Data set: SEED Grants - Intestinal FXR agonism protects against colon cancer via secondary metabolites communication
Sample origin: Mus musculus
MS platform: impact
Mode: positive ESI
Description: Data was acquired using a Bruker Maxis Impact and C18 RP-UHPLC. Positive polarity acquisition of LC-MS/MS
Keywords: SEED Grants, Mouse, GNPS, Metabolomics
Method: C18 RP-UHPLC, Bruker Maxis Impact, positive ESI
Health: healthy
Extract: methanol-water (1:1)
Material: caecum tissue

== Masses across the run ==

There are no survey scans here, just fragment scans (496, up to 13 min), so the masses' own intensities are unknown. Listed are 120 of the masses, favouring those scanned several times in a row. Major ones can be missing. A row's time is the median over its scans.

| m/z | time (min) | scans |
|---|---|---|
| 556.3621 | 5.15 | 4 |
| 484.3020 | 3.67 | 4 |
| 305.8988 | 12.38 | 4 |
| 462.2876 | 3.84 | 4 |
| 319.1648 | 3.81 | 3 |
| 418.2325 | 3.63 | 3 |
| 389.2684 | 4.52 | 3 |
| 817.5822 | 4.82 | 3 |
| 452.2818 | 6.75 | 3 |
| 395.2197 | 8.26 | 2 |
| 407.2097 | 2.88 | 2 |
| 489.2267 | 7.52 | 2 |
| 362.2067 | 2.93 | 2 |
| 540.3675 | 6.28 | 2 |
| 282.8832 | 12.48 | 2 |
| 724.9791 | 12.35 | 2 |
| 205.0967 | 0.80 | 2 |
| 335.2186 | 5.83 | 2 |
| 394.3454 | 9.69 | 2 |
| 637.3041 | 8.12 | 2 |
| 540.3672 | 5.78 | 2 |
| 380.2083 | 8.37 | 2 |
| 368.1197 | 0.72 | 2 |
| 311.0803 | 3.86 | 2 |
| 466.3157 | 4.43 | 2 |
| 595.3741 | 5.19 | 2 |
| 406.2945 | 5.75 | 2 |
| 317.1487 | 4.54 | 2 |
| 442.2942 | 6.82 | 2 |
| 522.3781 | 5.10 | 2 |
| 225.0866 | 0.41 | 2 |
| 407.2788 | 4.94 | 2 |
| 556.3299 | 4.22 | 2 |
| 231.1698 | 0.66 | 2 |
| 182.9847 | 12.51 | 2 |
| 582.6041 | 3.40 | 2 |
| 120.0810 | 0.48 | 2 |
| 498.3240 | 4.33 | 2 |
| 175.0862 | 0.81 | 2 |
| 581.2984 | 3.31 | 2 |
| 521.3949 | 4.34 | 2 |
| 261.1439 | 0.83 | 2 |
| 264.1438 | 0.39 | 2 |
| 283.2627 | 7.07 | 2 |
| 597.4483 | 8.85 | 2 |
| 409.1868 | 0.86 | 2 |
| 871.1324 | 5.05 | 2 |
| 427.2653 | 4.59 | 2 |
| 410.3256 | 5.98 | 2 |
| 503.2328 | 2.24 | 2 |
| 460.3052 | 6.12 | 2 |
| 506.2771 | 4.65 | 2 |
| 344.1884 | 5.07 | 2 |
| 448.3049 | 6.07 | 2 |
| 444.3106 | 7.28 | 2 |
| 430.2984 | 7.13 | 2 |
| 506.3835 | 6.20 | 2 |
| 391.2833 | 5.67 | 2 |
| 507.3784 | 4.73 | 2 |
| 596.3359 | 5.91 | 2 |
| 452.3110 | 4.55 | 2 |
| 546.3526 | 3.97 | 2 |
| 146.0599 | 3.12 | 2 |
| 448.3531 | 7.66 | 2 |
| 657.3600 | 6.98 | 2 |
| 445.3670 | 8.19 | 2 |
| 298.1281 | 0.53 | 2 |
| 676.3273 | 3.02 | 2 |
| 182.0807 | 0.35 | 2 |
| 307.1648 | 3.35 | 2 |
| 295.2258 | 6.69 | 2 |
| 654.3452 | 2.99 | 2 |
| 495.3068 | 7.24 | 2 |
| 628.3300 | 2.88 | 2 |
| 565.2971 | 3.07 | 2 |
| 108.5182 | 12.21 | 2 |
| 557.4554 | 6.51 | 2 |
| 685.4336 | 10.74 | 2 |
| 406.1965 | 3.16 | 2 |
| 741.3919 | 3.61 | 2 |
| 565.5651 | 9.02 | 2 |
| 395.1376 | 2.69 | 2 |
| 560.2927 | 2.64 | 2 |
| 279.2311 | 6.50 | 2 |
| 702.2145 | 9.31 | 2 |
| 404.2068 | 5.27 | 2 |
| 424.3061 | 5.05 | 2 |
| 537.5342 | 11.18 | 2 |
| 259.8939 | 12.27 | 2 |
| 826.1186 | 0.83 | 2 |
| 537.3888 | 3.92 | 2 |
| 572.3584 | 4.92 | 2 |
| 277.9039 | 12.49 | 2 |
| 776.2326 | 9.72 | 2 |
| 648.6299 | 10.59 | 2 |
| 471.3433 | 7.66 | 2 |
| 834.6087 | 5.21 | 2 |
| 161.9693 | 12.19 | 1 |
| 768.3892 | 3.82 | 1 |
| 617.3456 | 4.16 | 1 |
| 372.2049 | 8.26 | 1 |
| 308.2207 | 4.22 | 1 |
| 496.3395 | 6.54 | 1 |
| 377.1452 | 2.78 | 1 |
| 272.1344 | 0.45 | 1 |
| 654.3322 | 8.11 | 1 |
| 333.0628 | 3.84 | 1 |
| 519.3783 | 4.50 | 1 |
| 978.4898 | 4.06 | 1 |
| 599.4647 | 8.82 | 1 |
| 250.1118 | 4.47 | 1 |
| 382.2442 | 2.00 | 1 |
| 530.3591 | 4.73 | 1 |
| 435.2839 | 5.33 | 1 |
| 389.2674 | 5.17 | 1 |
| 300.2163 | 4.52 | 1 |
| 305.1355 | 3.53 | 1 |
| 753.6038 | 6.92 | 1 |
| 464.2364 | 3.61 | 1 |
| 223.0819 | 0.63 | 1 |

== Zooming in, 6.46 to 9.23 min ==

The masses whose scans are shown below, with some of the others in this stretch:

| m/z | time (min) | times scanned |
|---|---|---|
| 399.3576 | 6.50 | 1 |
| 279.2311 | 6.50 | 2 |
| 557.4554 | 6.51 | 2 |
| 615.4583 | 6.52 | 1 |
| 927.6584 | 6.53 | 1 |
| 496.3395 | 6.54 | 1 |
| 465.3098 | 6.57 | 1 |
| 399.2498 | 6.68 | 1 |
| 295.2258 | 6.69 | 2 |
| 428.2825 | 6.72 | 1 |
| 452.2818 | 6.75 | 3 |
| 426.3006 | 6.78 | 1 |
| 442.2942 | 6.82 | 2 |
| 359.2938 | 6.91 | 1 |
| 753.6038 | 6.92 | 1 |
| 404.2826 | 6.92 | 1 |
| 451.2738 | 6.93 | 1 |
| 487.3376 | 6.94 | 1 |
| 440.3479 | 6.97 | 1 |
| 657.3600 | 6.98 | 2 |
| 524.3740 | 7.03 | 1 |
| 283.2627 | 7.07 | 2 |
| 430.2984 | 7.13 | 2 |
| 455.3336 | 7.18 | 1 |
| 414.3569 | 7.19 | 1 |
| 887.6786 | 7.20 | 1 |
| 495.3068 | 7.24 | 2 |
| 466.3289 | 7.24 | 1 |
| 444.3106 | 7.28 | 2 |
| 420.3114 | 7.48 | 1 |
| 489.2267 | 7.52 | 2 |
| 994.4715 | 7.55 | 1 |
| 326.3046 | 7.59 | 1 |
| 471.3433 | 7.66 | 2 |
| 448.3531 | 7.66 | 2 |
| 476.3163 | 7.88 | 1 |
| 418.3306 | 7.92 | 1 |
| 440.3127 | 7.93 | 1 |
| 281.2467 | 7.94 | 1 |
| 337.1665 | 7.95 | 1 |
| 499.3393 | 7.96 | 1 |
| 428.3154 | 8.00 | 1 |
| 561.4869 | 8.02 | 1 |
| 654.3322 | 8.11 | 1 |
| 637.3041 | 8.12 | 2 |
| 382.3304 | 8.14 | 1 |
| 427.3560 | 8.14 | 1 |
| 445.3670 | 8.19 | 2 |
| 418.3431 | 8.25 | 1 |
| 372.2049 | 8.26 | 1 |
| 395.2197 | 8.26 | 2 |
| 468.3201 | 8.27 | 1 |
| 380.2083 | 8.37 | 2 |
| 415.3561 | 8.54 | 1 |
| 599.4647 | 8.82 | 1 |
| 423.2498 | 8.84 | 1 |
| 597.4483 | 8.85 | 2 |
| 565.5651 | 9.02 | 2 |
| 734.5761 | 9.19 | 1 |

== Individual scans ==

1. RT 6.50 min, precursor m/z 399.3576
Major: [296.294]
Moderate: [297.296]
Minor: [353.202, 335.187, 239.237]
[M+H]+ of C23H46N2O3; probably pendecamaine, CCCCCCCCCCCCCCCC(=O)NCCC[N+](C)(C)CC(=O)[O-] or a near isomer.
Peak formulas, by exact mass:
296.294 C19H38NO+

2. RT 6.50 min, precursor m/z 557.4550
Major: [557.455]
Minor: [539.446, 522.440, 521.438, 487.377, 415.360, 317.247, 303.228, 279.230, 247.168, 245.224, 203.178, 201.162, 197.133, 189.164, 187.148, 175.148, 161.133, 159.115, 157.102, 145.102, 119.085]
Tentative composition C36H61O4+.
Peak formulas, by exact mass:
119.085 C9H11+
145.102 C11H13+
161.133 C12H17+
175.148 C13H19+
187.148 C14H19+
189.164 C14H21+
197.133 C15H17+
203.178 C15H23+
247.168 C16H23O2+
317.247 C21H33O2+
487.377 C31H51O4+ (C5H10 lost)
521.438 C36H57O2+ (2 H2O lost)
522.440 C36H58O2+•
539.446 C36H59O3+ (H2O lost)
557.455 C36H61O4+ precursor

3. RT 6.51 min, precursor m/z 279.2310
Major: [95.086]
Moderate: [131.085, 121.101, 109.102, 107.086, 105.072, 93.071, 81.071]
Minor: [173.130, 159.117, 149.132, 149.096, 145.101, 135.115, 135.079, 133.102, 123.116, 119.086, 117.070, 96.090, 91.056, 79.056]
Composition C18H31O2+; not identified further. This scan alone may not settle the call.
Peak formulas, by exact mass:
95.086 C7H11+
107.086 C8H11+
117.070 C9H9+
119.086 C9H11+
121.101 C9H13+
123.116 C9H15+
131.085 C10H11+
145.101 C11H13+
149.096 C10H13O+
149.132 C11H17+

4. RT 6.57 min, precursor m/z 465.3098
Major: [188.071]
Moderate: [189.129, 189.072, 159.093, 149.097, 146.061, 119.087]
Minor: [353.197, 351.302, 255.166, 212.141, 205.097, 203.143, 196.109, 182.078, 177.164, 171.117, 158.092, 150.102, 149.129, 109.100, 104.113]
C29H41N2O3+; most likely C29H40N2O3 as [M+H]+. No structure assigned. Class: Carboxylic acids and derivatives.
Peak formulas, by exact mass:
109.100 C8H13+
149.097 C10H13O+
149.129 C6H17N2O2+
171.117 C13H15+
177.164 C13H21+
188.071 C11H10NO2+
203.143 C14H19O+
205.097 C11H13N2O2+
351.302 C26H39+

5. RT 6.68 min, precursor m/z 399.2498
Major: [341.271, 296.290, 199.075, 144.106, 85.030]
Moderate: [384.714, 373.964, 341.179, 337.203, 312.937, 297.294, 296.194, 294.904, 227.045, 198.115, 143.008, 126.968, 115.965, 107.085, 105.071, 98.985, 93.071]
Tentative composition C18H40O7P+. Some main peaks are unassigned, so the spectrum may be mixed.

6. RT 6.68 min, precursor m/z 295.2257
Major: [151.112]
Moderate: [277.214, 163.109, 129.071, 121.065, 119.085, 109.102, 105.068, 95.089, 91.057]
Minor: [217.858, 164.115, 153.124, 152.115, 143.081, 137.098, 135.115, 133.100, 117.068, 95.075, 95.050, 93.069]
Composition C18H31O3+; not identified further.

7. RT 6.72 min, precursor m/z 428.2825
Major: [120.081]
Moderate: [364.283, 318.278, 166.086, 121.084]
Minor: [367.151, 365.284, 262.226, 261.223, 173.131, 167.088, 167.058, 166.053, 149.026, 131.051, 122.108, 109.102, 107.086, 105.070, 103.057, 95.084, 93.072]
C23H42NO4S+; most likely C23H41NO4S as [M+H]+. No structure assigned.
Peak formulas, by exact mass:
103.057 C5H11S+
105.070 C8H9+
107.086 C8H11+
109.102 C8H13+
120.081 C8H10N+
166.053 C5H12NO3S+
166.086 C9H12NO2+
261.223 C15H33OS+
318.278 C21H36NO+
364.283 C22H38NO3+ (CH4OS lost)

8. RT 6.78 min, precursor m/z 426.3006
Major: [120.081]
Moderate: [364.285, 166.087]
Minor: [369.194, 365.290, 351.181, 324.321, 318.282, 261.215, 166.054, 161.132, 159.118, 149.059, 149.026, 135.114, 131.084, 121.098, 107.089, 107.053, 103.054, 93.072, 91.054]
Likely the lipid FA 18:3 amide of phenylalanine (C27H39NO3, [M+H]+). This scan alone may not settle the call.
Peak formulas, by exact mass:
103.054 C8H7+
120.081 C8H10N+
131.084 C10H11+
149.059 C9H9O2+
161.132 C12H17+
166.087 C9H12NO2+

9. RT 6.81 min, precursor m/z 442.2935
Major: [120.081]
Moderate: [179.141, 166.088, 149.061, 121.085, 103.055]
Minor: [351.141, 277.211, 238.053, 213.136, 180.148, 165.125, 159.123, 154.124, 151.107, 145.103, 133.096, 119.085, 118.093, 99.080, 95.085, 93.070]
Tentative composition C27H40NO4+.

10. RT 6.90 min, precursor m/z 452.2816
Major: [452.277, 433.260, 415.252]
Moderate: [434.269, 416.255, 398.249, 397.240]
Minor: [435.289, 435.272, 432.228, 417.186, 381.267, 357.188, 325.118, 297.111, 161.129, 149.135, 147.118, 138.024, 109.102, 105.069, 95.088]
Tentative composition C25H42NO4S+. This scan alone may not settle the call.

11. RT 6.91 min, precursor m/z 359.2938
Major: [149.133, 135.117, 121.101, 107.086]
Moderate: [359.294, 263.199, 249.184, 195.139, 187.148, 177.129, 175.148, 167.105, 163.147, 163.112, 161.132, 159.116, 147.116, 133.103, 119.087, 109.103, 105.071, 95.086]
Composition C24H39O2+; not identified further.
Peak formulas, by exact mass:
95.086 C7H11+
105.071 C8H9+
107.086 C8H11+
121.101 C9H13+
135.117 C10H15+
147.116 C11H15+
149.133 C11H17+
159.116 C12H15+
161.132 C12H17+
163.112 C11H15O+
163.147 C12H19+
167.105 C10H15O2+
175.148 C13H19+
187.148 C14H19+
195.139 C12H19O2+
249.184 C16H25O2+
263.199 C17H27O2+ (C7H12 lost)
359.294 C24H39O2+ precursor

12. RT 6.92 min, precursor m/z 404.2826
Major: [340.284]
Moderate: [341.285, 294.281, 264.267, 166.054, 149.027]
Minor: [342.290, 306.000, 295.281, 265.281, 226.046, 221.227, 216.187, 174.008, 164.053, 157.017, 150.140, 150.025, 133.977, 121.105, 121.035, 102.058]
Composition C21H42NO4S+; not identified further. This scan alone may not settle the call.
Peak formulas, by exact mass:
149.027 C5H9O3S+
166.054 C5H12NO3S+
264.267 C18H34N+
340.284 C20H38NO3+ (CH4OS lost)

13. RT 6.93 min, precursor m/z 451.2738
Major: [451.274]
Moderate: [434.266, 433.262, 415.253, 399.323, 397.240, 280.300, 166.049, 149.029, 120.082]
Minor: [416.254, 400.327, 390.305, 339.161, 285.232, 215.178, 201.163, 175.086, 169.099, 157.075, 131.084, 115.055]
Precursor loses H2O to 433.262, 2 H2O to 415.253. By mass alone: 157.075 C10H9N2+, 115.055 C9H7+.

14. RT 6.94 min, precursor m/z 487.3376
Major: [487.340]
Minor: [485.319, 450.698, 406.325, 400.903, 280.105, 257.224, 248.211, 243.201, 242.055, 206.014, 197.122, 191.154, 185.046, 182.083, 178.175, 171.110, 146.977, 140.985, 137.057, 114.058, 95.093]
Tentative composition C28H48NaO5+. Another ion of the same compound would help confirm this.

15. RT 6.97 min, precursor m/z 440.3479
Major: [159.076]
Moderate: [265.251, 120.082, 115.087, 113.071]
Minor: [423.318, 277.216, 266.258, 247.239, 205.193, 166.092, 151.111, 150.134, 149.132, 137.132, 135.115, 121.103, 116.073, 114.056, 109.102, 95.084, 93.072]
A weak lead: FA 18:1 amide of citrulline, C24H45N3O4, [M+H]+.
Peak formulas, by exact mass:
113.071 C5H9N2O+
115.087 C5H11N2O+
137.132 C10H17+
149.132 C11H17+
151.111 C10H15O+
159.076 C6H11N2O3+
265.251 C18H33O+
266.258 C16H32N3+
277.216 C18H29O2+

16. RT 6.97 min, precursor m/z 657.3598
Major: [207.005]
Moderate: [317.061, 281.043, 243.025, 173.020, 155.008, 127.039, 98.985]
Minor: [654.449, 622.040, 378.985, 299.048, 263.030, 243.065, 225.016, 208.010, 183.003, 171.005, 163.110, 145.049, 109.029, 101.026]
By mass alone: 127.039 C6H7O3+, 109.029 C6H5O2+.

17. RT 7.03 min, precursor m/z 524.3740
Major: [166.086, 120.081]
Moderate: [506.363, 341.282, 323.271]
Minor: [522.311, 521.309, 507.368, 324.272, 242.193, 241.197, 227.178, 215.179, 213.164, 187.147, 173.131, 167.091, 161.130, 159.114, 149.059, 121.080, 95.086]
C33H49NO4, [M+H]+: CC(CCC(=O)NC(Cc1ccccc1)C(=O)O)C1CCC2C3CCC4CC(O)CCC4(C)C3CCC12C or an isomer (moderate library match).
Peak formulas, by exact mass:
95.086 C7H11+
120.081 C8H10N+
149.059 C9H9O2+
166.086 C9H12NO2+
187.147 C14H19+
213.164 C16H21+
215.179 C16H23+
227.178 C17H23+
341.282 C24H37O+
506.363 C33H48NO3+ (H2O lost)

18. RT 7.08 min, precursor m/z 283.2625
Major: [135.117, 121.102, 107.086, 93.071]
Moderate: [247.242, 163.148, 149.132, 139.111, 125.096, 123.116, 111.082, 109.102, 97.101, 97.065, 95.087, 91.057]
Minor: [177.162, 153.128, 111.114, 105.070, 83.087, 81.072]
C18H35O2+; most likely C18H34O2 as [M+H]+. No structure assigned.
Peak formulas, by exact mass:
97.065 C6H9O+
97.101 C7H13+
105.070 C8H9+
107.086 C8H11+
109.102 C8H13+
121.102 C9H13+
123.116 C9H15+
125.096 C8H13O+
135.117 C10H15+
139.111 C9H15O+
149.132 C11H17+
247.242 C18H31+ (2 H2O lost)

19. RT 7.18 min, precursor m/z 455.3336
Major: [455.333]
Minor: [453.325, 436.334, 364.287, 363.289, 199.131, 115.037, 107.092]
C24H48NaO6+; most likely C24H48O6 as [M+Na]+. No structure assigned.
Peak formulas, by exact mass:
115.037 C3H8NaO3+
199.131 C9H20NaO3+
363.289 C23H39O3+
455.333 C24H48NaO6+ precursor

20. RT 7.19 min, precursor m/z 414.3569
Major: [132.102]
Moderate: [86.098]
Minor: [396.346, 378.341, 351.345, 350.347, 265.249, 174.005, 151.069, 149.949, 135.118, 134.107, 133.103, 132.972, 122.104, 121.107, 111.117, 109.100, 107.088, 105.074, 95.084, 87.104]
Composition C24H48NO4+; not identified further. This scan alone may not settle the call.
Peak formulas, by exact mass:
109.100 C8H13+
132.102 C6H14NO2+
396.346 C24H46NO3+ (H2O lost)

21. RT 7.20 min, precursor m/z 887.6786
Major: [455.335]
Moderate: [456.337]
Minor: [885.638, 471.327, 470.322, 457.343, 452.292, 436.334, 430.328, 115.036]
Appears at about the same time as scan 19, and together they fit one molecule, C24H48O6, as [M+Na]+ there and [2M+Na]+ here. That would make the ion C48H96NaO12+.
Peak formulas, by exact mass:
115.036 C3H8NaO3+

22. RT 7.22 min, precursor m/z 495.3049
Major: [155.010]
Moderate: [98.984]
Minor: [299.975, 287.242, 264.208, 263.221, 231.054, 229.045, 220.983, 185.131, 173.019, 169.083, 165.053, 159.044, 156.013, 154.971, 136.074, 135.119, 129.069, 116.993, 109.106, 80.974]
Tentative composition C24H48O8P+. This scan alone may not settle the call.
Peak formulas, by exact mass:
98.984 H4O4P+
129.069 C10H9+
155.010 C3H8O5P+

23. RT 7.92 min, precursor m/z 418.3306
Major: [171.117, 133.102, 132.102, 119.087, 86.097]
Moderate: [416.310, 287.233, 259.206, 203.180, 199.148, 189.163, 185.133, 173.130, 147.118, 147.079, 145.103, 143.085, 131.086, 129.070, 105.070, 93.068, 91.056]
C26H44NO3+; most likely C26H43NO3 as [M+H]+. No structure assigned.
Peak formulas, by exact mass:
105.070 C8H9+
129.070 C10H9+
131.086 C10H11+
132.102 C6H14NO2+
133.102 C10H13+
143.085 C11H11+
171.117 C13H15+
185.133 C14H17+
189.163 C14H21+
199.148 C15H19+
259.206 C18H27O+

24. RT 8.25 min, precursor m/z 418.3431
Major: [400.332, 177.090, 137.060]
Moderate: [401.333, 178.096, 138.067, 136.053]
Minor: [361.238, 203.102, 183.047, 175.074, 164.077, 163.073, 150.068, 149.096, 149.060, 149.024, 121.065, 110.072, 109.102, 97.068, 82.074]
Precursor loses H2O to 400.332. By mass alone: 137.060 C8H9O2+, 121.065 C8H9O+, 109.102 C8H13+. Ranked ion formulas (unconfirmed): C25H44N3O2+, score 0.39; C23H49NO3P+, score 0.14.

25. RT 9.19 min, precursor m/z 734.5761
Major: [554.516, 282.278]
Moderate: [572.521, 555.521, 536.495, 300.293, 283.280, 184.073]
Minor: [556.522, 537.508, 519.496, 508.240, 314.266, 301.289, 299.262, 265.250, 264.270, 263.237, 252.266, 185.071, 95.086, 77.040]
Level 4: C40H79NO10 | [M+H]+.
Peak formulas, by exact mass:
95.086 C7H11+
282.278 C18H36NO+
301.289 C22H37+
536.495 C38H64O+•
554.516 C34H68NO4+

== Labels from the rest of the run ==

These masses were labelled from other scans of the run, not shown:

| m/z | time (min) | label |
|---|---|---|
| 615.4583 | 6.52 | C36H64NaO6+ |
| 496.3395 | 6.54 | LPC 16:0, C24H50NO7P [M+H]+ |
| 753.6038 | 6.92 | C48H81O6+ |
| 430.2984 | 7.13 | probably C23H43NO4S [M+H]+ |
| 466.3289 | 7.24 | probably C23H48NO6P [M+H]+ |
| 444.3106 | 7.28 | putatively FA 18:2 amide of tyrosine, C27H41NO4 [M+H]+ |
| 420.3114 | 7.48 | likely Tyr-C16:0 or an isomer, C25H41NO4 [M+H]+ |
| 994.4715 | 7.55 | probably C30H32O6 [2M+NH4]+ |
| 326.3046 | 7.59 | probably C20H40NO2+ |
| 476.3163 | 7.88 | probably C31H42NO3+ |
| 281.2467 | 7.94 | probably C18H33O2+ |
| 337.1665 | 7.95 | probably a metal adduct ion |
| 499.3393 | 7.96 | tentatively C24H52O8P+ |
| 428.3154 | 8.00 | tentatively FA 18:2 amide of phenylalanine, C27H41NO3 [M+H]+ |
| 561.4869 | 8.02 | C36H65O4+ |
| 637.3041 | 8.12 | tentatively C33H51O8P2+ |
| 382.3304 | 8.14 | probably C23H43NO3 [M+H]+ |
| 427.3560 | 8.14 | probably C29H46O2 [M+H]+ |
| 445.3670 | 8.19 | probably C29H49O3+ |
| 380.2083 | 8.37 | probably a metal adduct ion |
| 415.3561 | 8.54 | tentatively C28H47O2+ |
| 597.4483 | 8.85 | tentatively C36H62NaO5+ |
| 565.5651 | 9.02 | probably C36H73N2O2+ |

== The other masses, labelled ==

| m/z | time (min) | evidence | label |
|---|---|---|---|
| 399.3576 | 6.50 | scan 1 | likely pendecamaine or an isomer, C23H46N2O3 [M+H]+, usually a lab contaminant |
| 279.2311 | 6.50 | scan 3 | probably C18H31O2+ |
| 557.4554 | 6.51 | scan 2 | tentatively C36H61O4+ |
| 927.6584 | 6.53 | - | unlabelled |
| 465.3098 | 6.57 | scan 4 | probably C29H40N2O3 [M+H]+ |
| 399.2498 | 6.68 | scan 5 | tentatively C18H40O7P+ (the spectrum may be mixed) |
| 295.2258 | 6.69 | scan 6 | probably C18H31O3+ |
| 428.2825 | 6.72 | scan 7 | probably C23H41NO4S [M+H]+ |
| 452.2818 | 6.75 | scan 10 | tentatively C25H42NO4S+ |
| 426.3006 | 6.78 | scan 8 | likely FA 18:3 amide of phenylalanine, C27H39NO3 [M+H]+ |
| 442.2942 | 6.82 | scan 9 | tentatively C27H40NO4+ |
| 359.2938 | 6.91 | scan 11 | C24H39O2+ |
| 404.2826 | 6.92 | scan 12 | probably C21H42NO4S+ |
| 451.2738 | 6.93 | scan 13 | unlabelled |
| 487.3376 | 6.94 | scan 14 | tentatively C28H48NaO5+ |
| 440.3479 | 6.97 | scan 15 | tentatively FA 18:1 amide of citrulline, C24H45N3O4 [M+H]+ |
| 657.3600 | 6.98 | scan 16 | unlabelled |
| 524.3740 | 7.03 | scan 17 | tentatively CC(CCC(=O)NC(Cc1ccccc1)C(=O)O)C1CCC2C3CCC4CC(O)CCC4(C)C3CCC12C or an isomer, C33H49NO4 [M+H]+ |
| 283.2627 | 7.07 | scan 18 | probably C18H34O2 [M+H]+ |
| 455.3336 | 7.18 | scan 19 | probably C24H48O6 [M+Na]+ |
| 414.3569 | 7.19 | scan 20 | probably C24H48NO4+ |
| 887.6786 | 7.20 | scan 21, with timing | probably [2M+Na]+ of the molecule that gives 455.3336 (C24H48O6) |
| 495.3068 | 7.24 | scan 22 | tentatively C24H48O8P+ |
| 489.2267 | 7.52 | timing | probably [M+H]+ of the molecule that gives 994.4715 (C30H32O6) |
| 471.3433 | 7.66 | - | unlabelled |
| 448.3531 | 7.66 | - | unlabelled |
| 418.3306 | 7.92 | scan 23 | probably C26H43NO3 [M+H]+ |
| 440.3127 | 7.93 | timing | probably [M+Na]+ of the molecule that gives 418.3306 (C26H43NO3) |
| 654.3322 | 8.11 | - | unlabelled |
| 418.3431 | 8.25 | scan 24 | unlabelled |
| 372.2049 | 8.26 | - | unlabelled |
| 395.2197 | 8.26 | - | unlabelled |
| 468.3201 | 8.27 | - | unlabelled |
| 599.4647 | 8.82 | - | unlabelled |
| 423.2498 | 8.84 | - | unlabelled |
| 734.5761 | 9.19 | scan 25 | probably C40H79NO10 [M+H]+ |

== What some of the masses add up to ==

- At 7.18 min, 2 masses probably come from one molecule, C24H48O6: 455.3336 [M+Na]+ and 887.6786 [2M+Na]+.
- At 7.55 min, 2 masses probably come from one molecule, C30H32O6: 994.4715 [2M+NH4]+ and 489.2267 [M+H]+.
- At 7.92 min, 2 masses probably come from one molecule, C26H43NO3: 418.3306 [M+H]+ and 440.3127 [M+Na]+.